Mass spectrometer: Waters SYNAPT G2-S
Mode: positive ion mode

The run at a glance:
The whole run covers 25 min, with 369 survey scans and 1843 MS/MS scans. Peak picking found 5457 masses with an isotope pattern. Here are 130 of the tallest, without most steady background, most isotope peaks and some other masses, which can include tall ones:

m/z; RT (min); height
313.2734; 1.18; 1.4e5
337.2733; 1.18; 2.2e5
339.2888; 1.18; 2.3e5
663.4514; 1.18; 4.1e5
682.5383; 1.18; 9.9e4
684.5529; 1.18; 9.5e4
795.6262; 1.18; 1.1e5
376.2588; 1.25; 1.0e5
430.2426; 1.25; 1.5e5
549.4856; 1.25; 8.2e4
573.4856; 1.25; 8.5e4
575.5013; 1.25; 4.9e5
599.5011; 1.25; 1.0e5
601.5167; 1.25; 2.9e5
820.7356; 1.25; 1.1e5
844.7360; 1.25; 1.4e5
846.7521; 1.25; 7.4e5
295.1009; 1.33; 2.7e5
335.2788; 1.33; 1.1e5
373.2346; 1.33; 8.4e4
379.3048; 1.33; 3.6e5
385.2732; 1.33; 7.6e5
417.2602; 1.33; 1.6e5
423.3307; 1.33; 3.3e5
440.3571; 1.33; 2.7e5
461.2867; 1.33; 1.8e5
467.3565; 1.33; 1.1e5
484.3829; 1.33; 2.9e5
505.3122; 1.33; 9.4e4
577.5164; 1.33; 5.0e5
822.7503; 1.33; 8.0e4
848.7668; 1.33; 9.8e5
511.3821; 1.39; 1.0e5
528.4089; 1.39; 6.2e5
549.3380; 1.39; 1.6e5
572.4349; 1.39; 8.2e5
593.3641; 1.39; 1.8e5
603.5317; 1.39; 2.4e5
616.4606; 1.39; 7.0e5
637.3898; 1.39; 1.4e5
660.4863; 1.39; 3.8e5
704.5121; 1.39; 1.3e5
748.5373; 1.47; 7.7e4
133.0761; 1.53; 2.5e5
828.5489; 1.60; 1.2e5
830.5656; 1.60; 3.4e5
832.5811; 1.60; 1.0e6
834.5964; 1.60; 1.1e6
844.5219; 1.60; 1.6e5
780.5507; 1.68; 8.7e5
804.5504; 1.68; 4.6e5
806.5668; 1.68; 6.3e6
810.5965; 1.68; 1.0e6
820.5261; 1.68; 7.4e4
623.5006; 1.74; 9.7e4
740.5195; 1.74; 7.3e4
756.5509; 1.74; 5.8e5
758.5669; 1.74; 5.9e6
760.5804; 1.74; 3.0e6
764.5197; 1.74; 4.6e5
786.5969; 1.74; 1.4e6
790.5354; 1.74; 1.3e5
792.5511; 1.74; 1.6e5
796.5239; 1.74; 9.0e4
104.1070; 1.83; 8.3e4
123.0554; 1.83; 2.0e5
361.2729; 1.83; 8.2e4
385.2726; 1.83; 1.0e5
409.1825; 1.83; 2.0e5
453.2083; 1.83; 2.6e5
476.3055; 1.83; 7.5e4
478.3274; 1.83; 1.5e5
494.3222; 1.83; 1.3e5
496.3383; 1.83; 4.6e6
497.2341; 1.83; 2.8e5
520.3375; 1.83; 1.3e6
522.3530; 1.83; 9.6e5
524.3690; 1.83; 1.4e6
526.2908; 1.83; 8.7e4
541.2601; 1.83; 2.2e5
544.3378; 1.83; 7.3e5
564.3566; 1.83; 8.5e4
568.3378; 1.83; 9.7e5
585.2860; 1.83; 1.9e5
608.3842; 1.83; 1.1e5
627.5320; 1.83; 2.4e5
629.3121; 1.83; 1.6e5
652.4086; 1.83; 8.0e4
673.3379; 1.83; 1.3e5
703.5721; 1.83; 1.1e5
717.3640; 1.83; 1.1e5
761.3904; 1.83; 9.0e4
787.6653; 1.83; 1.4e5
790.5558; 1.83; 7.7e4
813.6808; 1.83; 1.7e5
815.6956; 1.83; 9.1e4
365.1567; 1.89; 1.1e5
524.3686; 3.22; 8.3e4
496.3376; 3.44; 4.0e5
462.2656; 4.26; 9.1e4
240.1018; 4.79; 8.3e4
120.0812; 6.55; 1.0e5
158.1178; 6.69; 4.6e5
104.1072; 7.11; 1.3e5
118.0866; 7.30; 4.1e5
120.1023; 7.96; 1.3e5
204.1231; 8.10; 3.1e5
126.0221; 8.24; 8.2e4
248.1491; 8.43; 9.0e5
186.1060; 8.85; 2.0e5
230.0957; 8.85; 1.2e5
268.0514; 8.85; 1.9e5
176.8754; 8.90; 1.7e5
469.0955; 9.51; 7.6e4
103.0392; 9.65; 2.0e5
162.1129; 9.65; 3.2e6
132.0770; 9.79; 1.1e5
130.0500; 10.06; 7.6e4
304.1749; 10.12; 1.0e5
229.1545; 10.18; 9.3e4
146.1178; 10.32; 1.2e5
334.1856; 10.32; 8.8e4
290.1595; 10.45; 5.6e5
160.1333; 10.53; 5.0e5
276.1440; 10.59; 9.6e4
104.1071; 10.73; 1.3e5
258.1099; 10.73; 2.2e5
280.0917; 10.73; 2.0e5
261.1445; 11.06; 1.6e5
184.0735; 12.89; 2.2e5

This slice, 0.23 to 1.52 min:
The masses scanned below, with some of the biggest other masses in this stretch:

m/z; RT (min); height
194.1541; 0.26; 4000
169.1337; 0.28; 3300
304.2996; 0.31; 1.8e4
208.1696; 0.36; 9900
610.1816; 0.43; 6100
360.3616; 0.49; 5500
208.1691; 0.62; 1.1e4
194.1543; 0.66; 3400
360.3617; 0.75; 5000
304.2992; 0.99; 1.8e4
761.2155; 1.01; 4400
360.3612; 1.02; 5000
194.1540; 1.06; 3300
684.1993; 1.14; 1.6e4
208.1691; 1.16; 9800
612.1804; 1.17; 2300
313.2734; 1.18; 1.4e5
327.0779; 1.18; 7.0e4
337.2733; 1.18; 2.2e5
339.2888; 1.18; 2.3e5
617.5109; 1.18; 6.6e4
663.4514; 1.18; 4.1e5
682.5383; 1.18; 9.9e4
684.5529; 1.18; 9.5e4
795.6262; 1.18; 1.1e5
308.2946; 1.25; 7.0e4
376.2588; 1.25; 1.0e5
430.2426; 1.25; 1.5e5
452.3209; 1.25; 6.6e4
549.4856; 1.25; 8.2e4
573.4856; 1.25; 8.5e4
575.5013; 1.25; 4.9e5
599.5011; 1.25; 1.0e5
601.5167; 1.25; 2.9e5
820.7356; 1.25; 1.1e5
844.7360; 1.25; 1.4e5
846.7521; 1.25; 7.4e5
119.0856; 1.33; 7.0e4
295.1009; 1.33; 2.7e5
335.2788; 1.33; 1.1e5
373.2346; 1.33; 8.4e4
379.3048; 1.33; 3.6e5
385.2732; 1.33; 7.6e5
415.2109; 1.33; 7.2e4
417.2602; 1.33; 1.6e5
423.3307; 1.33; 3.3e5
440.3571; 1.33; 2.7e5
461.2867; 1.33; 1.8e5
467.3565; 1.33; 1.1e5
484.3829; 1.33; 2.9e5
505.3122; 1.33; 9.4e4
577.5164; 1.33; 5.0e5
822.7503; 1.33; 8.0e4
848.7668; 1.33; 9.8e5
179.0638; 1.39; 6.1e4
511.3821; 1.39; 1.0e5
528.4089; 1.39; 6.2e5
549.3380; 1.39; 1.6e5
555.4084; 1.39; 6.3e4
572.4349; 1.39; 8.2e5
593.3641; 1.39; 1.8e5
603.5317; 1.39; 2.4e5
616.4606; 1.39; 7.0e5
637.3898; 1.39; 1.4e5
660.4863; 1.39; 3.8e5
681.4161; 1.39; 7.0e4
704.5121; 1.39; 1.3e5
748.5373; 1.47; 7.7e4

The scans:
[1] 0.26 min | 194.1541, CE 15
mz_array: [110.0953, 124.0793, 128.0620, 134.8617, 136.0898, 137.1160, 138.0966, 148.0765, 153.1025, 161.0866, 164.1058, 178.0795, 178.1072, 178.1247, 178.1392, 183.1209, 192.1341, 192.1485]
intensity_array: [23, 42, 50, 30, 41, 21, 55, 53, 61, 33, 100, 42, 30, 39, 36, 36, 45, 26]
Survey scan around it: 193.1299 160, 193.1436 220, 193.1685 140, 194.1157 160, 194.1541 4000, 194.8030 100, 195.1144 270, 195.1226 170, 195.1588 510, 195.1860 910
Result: Best ion formula, uncertain: C12H20NO+. This scan alone may not settle the call. Some main peaks are unassigned, so the spectrum may be mixed.

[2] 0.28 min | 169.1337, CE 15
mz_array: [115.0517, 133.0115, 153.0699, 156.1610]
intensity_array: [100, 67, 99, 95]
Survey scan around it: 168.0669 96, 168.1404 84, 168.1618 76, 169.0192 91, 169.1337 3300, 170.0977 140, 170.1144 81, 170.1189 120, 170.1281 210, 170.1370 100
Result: Best ion formula, uncertain: C9H17N2O+. This scan alone may not settle the call. Some main peaks are unassigned, so the spectrum may be mixed.

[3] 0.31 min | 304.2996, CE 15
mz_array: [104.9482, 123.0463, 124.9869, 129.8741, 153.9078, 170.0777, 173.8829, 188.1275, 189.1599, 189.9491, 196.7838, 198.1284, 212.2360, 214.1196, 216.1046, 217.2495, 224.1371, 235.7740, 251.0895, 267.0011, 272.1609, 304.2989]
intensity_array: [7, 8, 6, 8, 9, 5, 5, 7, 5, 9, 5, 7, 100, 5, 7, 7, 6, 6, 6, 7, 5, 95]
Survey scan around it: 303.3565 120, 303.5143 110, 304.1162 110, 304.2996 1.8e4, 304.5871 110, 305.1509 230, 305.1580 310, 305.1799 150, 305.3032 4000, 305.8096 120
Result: Composition C21H38N+; not identified further. This scan alone may not settle the call.

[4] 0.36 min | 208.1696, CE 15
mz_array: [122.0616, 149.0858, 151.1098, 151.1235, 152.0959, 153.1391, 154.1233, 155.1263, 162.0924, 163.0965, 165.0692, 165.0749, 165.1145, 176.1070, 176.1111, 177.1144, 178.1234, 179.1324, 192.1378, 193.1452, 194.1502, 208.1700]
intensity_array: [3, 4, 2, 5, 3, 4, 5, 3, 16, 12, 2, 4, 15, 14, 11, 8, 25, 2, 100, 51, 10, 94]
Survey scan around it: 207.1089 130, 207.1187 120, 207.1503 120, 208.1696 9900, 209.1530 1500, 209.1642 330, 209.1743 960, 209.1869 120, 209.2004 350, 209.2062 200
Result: Best ion formula, uncertain: C13H22NO+. This spectrum alone may not be enough to confirm it. Confidence 0.55.
Assigned peaks:
208.1700 C13H22NO+ precursor
192.1378 C12H18NO+ (CH4 lost)
178.1234 C11H16NO+ (C2H6 lost)
165.1145 C10H15NO+•
154.1233 C9H16NO+ (C4H6 lost)

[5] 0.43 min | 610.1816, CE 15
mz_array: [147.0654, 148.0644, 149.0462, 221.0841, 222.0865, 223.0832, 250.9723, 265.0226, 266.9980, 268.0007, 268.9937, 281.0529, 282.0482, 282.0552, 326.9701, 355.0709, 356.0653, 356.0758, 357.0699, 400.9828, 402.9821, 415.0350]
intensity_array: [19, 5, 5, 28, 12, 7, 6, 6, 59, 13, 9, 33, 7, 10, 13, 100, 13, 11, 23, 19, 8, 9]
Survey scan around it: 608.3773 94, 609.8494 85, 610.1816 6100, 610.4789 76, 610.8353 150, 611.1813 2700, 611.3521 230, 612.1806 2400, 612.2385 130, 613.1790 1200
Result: By mass alone: 149.0462 C6H5N4O+, 147.0654 C6H11O4+.

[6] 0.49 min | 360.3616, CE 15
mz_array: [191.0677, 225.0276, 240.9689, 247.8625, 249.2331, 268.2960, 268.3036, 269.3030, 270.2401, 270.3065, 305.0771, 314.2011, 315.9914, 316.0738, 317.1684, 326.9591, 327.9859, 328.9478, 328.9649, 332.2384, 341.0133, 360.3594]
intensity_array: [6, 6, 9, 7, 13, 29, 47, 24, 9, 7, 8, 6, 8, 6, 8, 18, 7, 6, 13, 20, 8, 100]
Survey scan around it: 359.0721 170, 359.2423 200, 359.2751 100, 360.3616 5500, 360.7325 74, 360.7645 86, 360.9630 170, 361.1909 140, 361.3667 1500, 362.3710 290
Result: Best ion formula, uncertain: C25H46N+. This scan alone may not settle the call. Some main peaks are unassigned, so the spectrum may be mixed.

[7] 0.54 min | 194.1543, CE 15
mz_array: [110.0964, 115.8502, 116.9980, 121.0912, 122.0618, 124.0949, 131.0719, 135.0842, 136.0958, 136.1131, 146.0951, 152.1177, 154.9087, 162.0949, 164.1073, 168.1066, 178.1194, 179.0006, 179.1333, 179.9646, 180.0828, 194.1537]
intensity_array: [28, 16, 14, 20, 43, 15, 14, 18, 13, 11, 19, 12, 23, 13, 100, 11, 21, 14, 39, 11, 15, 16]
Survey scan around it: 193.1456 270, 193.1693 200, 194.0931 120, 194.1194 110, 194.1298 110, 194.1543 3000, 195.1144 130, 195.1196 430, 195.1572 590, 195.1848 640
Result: By mass alone: 164.1073 C10H14NO+, 110.0964 C7H12N+.

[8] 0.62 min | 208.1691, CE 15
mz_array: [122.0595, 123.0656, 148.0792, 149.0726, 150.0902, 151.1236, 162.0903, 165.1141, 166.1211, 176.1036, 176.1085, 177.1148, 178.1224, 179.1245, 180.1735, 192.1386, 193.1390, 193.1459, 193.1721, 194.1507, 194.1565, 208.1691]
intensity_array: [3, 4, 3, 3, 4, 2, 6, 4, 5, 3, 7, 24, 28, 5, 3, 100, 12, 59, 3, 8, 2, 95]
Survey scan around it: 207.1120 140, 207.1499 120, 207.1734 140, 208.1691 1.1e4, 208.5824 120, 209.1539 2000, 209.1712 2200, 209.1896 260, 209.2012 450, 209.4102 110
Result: Best ion formula, uncertain: C13H22NO+. Confidence 0.57.
Assigned peaks:
208.1691 C13H22NO+ precursor
193.1459 C12H19NO+•
192.1386 C12H18NO+ (CH4 lost)
178.1224 C11H16NO+ (C2H6 lost)
Ranked candidates for C13H21NO [M+H]+:
CC(C)(C)c1ccc(O)c(C(C)(C)C)n1 (in silico) 13%
something else 87%

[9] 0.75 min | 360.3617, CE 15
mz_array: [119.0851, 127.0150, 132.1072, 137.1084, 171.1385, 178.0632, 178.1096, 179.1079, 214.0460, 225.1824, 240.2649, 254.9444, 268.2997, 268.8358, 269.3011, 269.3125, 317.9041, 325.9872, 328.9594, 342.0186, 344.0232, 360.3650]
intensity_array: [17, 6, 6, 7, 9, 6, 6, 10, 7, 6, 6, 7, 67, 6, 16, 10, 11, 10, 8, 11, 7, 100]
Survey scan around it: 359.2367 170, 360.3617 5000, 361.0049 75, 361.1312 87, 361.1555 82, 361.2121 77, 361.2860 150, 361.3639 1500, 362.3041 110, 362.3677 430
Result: [M]+ of C25H46N; a weak lead is Cetalkonium, CCCCCCCCCCCCCCCC[N+](C)(C)Cc1ccccc1 or something close to it.

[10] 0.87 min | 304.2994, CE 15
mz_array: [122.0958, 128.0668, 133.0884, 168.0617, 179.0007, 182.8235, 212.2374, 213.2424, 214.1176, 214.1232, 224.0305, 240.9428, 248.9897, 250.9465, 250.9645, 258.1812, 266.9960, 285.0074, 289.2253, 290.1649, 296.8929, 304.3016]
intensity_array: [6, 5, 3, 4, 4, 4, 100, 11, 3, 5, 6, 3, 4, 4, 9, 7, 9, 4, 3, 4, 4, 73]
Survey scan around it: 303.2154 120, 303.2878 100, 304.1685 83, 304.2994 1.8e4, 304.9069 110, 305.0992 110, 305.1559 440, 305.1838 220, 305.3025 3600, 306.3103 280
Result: [M]+ of C21H38N; a weak lead is Benzododecinium, CCCCCCCCCCCC[N+](C)(C)Cc1ccccc1 or something close to it. This scan alone may not settle the call. Confidence 0.52.
Assigned peaks:
304.3016 C21H38N+ precursor
212.2374 C14H30N+ (C7H8 lost)
122.0958 C8H12N+

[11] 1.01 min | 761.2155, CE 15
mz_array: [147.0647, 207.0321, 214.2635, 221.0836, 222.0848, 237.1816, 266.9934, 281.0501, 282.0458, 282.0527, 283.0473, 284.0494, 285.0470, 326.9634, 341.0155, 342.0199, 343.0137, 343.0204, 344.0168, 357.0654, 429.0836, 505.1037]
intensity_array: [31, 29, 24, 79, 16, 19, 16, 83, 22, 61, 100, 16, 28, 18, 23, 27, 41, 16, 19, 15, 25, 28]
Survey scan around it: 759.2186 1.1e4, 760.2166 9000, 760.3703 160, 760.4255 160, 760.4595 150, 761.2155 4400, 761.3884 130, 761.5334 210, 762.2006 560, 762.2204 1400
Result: Likely siloxane background ion. This scan alone may not settle the call. Confidence 0.93.

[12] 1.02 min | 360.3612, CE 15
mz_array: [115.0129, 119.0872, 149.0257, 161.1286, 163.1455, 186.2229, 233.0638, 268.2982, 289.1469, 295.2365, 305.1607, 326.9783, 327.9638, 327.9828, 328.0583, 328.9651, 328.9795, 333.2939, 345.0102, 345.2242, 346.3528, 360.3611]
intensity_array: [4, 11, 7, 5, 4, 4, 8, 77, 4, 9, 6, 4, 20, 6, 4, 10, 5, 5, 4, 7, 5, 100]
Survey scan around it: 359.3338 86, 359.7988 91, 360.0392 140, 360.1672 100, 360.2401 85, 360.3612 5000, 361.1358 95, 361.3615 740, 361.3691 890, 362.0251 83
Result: Best ion formula, uncertain: C25H46N+. This scan alone may not settle the call.

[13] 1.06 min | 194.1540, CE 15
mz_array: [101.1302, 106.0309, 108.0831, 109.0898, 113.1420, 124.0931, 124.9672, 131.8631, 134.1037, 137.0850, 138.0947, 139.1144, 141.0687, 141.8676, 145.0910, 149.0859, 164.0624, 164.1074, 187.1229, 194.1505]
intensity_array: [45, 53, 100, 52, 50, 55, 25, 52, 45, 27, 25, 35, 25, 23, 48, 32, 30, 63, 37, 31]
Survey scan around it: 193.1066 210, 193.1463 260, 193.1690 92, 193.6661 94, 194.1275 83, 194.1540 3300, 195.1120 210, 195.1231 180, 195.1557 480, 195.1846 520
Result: Best ion formula, uncertain: C12H20NO+. This scan alone may not settle the call. Some main peaks are unassigned, so the spectrum may be mixed.

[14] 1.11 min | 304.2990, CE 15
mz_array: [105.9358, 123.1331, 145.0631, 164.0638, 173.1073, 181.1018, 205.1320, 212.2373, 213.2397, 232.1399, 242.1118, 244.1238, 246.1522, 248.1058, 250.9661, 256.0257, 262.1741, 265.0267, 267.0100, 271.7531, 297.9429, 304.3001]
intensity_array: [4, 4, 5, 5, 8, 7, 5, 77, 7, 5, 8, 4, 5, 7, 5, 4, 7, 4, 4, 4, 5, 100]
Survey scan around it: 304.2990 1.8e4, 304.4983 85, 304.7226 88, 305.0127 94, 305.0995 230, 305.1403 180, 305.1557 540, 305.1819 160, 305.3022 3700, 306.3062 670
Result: [M]+ of C21H38N; a weak lead is Benzododecinium, CCCCCCCCCCCC[N+](C)(C)Cc1ccccc1 or something close to it. Confidence 0.58.
Assigned peaks:
304.3001 C21H38N+ precursor
212.2373 C14H30N+ (C7H8 lost)

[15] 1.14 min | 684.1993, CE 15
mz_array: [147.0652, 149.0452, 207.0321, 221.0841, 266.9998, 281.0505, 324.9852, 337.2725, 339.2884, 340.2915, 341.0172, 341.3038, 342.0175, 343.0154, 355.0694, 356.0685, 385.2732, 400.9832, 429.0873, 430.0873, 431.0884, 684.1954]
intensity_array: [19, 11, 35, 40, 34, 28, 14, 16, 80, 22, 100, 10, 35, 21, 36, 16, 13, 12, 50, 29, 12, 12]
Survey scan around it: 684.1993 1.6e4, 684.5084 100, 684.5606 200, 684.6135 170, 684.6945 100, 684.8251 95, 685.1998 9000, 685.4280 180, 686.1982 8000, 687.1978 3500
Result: No annotation.

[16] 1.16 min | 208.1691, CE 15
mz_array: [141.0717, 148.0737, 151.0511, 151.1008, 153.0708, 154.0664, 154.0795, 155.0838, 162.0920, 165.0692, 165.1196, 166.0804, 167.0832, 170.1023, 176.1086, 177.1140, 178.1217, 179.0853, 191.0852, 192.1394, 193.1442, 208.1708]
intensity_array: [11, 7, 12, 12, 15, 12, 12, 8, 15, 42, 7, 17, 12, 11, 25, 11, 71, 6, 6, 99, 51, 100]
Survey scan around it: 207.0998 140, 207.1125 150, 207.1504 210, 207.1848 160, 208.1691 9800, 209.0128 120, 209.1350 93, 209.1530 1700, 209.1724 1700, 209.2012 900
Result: Best ion formula, uncertain: C13H22NO+.

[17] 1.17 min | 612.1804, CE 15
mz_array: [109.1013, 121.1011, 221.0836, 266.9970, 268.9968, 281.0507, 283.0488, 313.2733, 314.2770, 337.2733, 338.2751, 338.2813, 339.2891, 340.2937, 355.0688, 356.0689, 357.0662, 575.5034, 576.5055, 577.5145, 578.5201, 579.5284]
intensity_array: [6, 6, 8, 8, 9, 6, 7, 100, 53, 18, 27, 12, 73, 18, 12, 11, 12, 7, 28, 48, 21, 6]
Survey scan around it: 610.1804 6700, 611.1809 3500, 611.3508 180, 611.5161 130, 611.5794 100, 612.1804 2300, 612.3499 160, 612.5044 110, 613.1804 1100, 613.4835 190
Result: By mass alone: 121.1011 C9H13+, 109.1013 C8H13+.

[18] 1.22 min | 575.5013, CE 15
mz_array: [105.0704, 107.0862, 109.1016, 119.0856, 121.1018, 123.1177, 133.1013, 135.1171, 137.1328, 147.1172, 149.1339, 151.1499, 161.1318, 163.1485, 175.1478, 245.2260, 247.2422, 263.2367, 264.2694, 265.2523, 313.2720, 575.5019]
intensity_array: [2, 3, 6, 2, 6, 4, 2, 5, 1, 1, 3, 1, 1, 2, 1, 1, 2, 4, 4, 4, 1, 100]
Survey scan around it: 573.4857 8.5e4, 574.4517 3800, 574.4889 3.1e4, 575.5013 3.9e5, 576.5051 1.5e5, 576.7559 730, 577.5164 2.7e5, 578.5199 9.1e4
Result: Best ion formula, uncertain: C37H67O4+.
Assigned peaks:
575.5019 C37H67O4+ precursor
265.2523 C18H33O+
263.2367 C18H31O+
247.2422 C18H31+
245.2260 C18H29+
175.1478 C13H19+
163.1485 C12H19+
161.1318 C12H17+
147.1172 C11H15+
137.1328 C10H17+
135.1171 C10H15+
133.1013 C10H13+
123.1177 C9H15+
121.1018 C9H13+
119.0856 C9H11+
109.1016 C8H13+
107.0862 C8H11+
105.0704 C8H9+

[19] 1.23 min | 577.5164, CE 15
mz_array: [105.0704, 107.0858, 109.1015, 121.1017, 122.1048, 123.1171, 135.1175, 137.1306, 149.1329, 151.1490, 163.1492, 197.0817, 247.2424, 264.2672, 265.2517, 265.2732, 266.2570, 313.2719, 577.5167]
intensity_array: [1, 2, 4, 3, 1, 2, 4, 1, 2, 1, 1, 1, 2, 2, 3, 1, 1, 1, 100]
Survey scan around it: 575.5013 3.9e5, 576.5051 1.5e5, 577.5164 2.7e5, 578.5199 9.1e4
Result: Best ion formula, uncertain: C37H69O4+. Confidence 0.77. Class: Glycerolipids.
Assigned peaks:
577.5167 C37H69O4+ precursor
247.2424 C18H31+
197.0817 C10H13O4+
163.1492 C12H19+
151.1490 C11H19+
149.1329 C11H17+
135.1175 C10H15+
123.1171 C9H15+
121.1017 C9H13+
109.1015 C8H13+
107.0858 C8H11+
105.0704 C8H9+

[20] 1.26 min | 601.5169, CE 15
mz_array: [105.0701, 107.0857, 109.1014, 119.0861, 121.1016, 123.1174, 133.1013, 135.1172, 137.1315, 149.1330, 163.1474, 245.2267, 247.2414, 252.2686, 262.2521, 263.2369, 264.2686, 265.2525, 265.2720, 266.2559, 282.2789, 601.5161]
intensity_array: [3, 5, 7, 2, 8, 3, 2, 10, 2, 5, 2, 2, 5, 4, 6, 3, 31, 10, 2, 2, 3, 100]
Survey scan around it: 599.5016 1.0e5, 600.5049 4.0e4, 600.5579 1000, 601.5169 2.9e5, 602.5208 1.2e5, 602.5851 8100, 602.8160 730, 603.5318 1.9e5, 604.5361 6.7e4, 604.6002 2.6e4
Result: By mass alone: 149.1330 C11H17+, 135.1172 C10H15+, 133.1013 C10H13+, 123.1174 C9H15+, 121.1016 C9H13+, 119.0861 C9H11+, 109.1014 C8H13+, 107.0857 C8H11+, 105.0701 C8H9+.

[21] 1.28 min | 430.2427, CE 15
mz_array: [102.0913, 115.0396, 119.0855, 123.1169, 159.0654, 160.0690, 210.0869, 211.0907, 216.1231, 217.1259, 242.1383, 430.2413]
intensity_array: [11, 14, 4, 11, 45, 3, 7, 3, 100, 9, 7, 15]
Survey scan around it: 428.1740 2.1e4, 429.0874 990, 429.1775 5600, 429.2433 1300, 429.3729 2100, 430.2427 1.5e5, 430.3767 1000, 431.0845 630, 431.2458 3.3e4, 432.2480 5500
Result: [M+H]+ of C21H35NO8; best candidate, uncertain: COC(=O)CCC(=O)OCCN1C(C)(C)CC(OC(=O)CCC(=O)OC)CC1(C)C. Confidence 0.52. Class: Carboxylic acids and derivatives.
Assigned peaks:
430.2413 C21H36NO8+ precursor
242.1383 C12H20NO4+
216.1231 C10H18NO4+
159.0654 C7H11O4+
123.1169 C9H15+
115.0396 C5H7O3+
102.0913 C5H12NO+
Ranked candidates for C21H35NO8 [M+H]+:
COC(=O)CCC(=O)OCCN1C(C)(C)CC(OC(=O)CCC(=O)OC)CC1(C)C 52%
something else 48%

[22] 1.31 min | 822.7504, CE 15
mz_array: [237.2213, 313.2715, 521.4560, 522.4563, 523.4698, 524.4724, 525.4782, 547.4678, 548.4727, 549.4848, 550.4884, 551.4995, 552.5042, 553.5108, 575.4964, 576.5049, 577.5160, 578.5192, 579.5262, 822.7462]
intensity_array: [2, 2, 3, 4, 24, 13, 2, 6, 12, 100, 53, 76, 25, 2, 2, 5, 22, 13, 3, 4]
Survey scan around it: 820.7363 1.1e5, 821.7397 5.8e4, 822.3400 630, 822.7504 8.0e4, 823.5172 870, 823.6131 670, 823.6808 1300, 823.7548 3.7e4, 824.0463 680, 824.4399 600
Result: Best ion formula, uncertain: C51H100NO6+. This spectrum alone may not be enough to confirm it.

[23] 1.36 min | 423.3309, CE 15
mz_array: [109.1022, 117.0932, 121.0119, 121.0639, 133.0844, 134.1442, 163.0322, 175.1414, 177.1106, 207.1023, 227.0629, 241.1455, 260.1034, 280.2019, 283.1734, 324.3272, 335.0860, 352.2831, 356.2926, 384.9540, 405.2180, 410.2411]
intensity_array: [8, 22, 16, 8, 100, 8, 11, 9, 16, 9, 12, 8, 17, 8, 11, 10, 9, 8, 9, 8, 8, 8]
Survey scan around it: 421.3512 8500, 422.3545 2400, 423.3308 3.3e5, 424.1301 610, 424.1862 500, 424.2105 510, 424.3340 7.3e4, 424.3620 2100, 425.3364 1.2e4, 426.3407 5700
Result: Tentative formulas, best first: C23H43N4O3+, score 0.09.

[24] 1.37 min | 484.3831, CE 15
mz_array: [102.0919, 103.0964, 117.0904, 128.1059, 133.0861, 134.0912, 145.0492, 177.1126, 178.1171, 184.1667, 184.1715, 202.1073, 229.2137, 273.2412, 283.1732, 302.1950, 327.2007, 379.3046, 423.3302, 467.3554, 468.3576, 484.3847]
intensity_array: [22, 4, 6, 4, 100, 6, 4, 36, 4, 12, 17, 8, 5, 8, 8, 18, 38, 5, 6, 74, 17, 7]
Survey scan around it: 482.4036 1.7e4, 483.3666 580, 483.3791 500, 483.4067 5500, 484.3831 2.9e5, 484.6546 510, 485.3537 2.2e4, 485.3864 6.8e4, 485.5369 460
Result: Composition C24H54NO8+; not identified further. Confidence 0.91. Class: Organooxygen compounds. This scan alone may not settle the call.
Assigned peaks:
484.3847 C24H54NO8+ precursor
379.3046 C20H43O6+
327.2007 C14H31O8+
202.1073 C9H16NO4+
177.1126 C8H17O4+
145.0492 C6H9O4+
133.0861 C6H13O3+
117.0904 C6H13O2+

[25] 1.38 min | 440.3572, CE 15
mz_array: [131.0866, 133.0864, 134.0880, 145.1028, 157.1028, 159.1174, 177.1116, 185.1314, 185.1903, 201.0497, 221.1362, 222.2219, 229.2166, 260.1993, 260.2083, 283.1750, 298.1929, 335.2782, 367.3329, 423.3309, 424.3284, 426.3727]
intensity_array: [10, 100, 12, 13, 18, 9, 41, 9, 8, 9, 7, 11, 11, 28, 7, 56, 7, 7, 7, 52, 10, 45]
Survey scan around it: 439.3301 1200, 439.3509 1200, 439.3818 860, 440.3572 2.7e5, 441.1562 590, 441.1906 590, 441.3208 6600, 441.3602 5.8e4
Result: Best ion formula, uncertain: C22H50NO7+. Confidence 0.69.
Assigned peaks:
424.3284 C21H46NO7+ (CH4 lost)
423.3309 C22H47O7+ (NH3 lost)
283.1750 C12H27O7+
229.2166 C14H29O2+
222.2219 C15H28N+
185.1903 C12H25O+
177.1116 C8H17O4+
159.1174 C12H15+
133.0864 C6H13O3+
131.0866 C10H11+
Ranked candidates for C22H46O7 [M+NH4]+:
CCCCCCCCCCOCCOCCOCCOCCOCCOCCO 38%
CCCCCCC(CCC)OCCOCCOCCOCCOCCOCCO 6%
something else 56%

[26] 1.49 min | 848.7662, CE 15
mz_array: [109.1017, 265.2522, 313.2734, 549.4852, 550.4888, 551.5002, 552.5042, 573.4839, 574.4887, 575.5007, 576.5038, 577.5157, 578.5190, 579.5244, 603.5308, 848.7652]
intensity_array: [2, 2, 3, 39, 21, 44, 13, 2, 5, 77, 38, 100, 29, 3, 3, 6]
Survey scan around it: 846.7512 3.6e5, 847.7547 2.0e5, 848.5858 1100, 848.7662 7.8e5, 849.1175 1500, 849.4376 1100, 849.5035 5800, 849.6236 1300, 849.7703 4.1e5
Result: Best ion formula, uncertain: C53H102NO6+. This spectrum alone may not be enough to confirm it.

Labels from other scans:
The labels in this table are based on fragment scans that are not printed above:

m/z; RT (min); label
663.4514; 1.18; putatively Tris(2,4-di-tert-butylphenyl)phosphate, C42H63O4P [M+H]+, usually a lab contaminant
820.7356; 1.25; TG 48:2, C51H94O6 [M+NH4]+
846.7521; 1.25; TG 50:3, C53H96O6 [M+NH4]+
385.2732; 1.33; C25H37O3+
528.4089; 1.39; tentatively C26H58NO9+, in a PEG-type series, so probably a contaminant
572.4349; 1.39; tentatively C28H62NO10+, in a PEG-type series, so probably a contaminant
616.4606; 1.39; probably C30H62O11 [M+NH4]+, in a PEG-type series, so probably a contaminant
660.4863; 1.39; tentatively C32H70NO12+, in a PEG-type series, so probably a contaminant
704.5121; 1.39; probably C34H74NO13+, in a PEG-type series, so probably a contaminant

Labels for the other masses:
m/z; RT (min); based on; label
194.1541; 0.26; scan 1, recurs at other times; tentatively C12H20NO+ (the spectrum may be mixed) (perhaps background, or a peak's tail)
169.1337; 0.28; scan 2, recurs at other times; tentatively C9H17N2O+ (the spectrum may be mixed) (perhaps background, or a peak's tail)
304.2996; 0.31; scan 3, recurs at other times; probably C21H38N+ (perhaps background, or a peak's tail)
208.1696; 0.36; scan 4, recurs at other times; tentatively C13H22NO+ (perhaps background, or a peak's tail)
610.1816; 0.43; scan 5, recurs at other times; unknown (perhaps background, or a peak's tail)
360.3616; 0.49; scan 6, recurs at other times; tentatively C25H46N+ (the spectrum may be mixed) (perhaps background, or a peak's tail)
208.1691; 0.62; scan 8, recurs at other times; tentatively C13H22NO+ (perhaps background, or a peak's tail)
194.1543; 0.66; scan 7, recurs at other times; unknown (perhaps background, or a peak's tail)
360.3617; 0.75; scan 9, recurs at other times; tentatively Cetalkonium or an isomer, C25H46N [M]+, usually a lab contaminant (perhaps background, or a peak's tail)
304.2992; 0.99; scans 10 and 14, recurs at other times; tentatively Benzododecinium or an isomer, C21H38N [M]+, usually a lab contaminant (perhaps background, or a peak's tail)
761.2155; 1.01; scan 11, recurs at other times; probably a siloxane background ion (perhaps background, or a peak's tail)
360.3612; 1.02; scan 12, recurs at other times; tentatively C25H46N+ (perhaps background, or a peak's tail)
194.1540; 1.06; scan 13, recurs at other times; tentatively C12H20NO+ (the spectrum may be mixed) (perhaps background, or a peak's tail)
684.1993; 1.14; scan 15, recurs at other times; unknown (perhaps background, or a peak's tail)
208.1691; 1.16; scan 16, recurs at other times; tentatively C13H22NO+ (perhaps background, or a peak's tail)
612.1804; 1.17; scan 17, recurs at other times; unknown (perhaps background, or a peak's tail)
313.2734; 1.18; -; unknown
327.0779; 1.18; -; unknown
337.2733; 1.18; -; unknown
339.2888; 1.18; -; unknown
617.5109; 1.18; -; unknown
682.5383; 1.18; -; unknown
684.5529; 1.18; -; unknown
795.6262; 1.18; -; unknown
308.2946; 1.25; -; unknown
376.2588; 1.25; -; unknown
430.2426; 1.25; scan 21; tentatively COC(=O)CCC(=O)OCCN1C(C)(C)CC(OC(=O)CCC(=O)OC)CC1(C)C, C21H35NO8 [M+H]+, usually a lab contaminant
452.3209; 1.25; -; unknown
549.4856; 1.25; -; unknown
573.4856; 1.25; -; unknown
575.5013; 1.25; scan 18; tentatively C37H67O4+
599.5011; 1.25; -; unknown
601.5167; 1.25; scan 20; unknown
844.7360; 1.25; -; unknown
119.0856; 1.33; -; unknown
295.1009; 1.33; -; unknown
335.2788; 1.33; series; probably a PEG-type polymer or detergent, in a series with steps of C2H4O
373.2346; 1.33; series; probably a PEG-type polymer or detergent, in a series with steps of C2H4O
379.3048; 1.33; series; probably a PEG-type polymer or detergent, in a series with steps of C2H4O
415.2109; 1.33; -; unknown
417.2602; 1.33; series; probably a PEG-type polymer or detergent, in a series with steps of C2H4O
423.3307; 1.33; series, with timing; probably [M+H]+ of the molecule that gives 440.3571 (tentatively C22H46O7), in a PEG-type series, so probably a contaminant
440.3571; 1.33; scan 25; tentatively C22H50NO7+, which with 423.3307 and 461.2867 fits [M+NH4]+ of C22H46O7, in a PEG-type series, so probably a contaminant
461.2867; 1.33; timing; probably [M+K]+ of the molecule that gives 440.3571 (tentatively C22H46O7), in a PEG-type series, so probably a contaminant
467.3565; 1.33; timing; probably [M+H]+ of the molecule that gives 484.3829 (C24H50O8), in a PEG-type series, so probably a contaminant
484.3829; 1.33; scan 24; probably C24H54NO8+, which with 467.3565 and 505.3122 fits [M+NH4]+ of C24H50O8, in a PEG-type series, so probably a contaminant
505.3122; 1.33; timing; probably [M+K]+ of the molecule that gives 484.3829 (C24H50O8), in a PEG-type series, so probably a contaminant
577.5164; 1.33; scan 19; tentatively C37H69O4+
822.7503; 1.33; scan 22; tentatively C51H100NO6+
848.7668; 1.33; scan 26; tentatively C53H102NO6+
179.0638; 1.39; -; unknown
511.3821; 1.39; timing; probably [M+H]+ of the molecule that gives 528.4089 (tentatively C26H54O9), in a PEG-type series, so probably a contaminant
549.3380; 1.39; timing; probably [M+K]+ of the molecule that gives 528.4089 (tentatively C26H54O9), in a PEG-type series, so probably a contaminant
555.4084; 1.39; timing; probably [M+H]+ of the molecule that gives 572.4349 (tentatively C28H58O10), in a PEG-type series, so probably a contaminant
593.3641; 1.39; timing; probably [M+K]+ of the molecule that gives 572.4349 (tentatively C28H58O10), in a PEG-type series, so probably a contaminant
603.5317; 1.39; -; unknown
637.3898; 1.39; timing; probably [M+K]+ of the molecule that gives 616.4606 (C30H62O11), in a PEG-type series, so probably a contaminant
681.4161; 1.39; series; probably a PEG-type polymer or detergent, in a series with steps of C2H4O
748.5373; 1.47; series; probably a PEG-type polymer or detergent, in a series with steps of C2H4O

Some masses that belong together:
- At 1.33 min, 3 masses probably come from one molecule, C24H50O8, in a PEG-type series, so probably a contaminant: 484.3829 [M+NH4]+, 467.3565 [M+H]+ and 505.3122 [M+K]+.
- At 1.33 min, 3 masses probably come from one molecule, C22H46O7, in a PEG-type series, so probably a contaminant: 440.3571 [M+NH4]+, 423.3307 [M+H]+ and 461.2867 [M+K]+.
- At 1.39 min, 2 masses probably come from one molecule, C30H62O11, in a PEG-type series, so probably a contaminant: 616.4606 [M+NH4]+ and 637.3898 [M+K]+.
- At 1.39 min, 3 masses probably come from one molecule, C28H58O10, in a PEG-type series, so probably a contaminant: 572.4349 [M+NH4]+, 555.4084 [M+H]+ and 593.3641 [M+K]+.
- At 1.39 min, 3 masses probably come from one molecule, C26H54O9, in a PEG-type series, so probably a contaminant: 528.4089 [M+NH4]+, 511.3821 [M+H]+ and 549.3380 [M+K]+.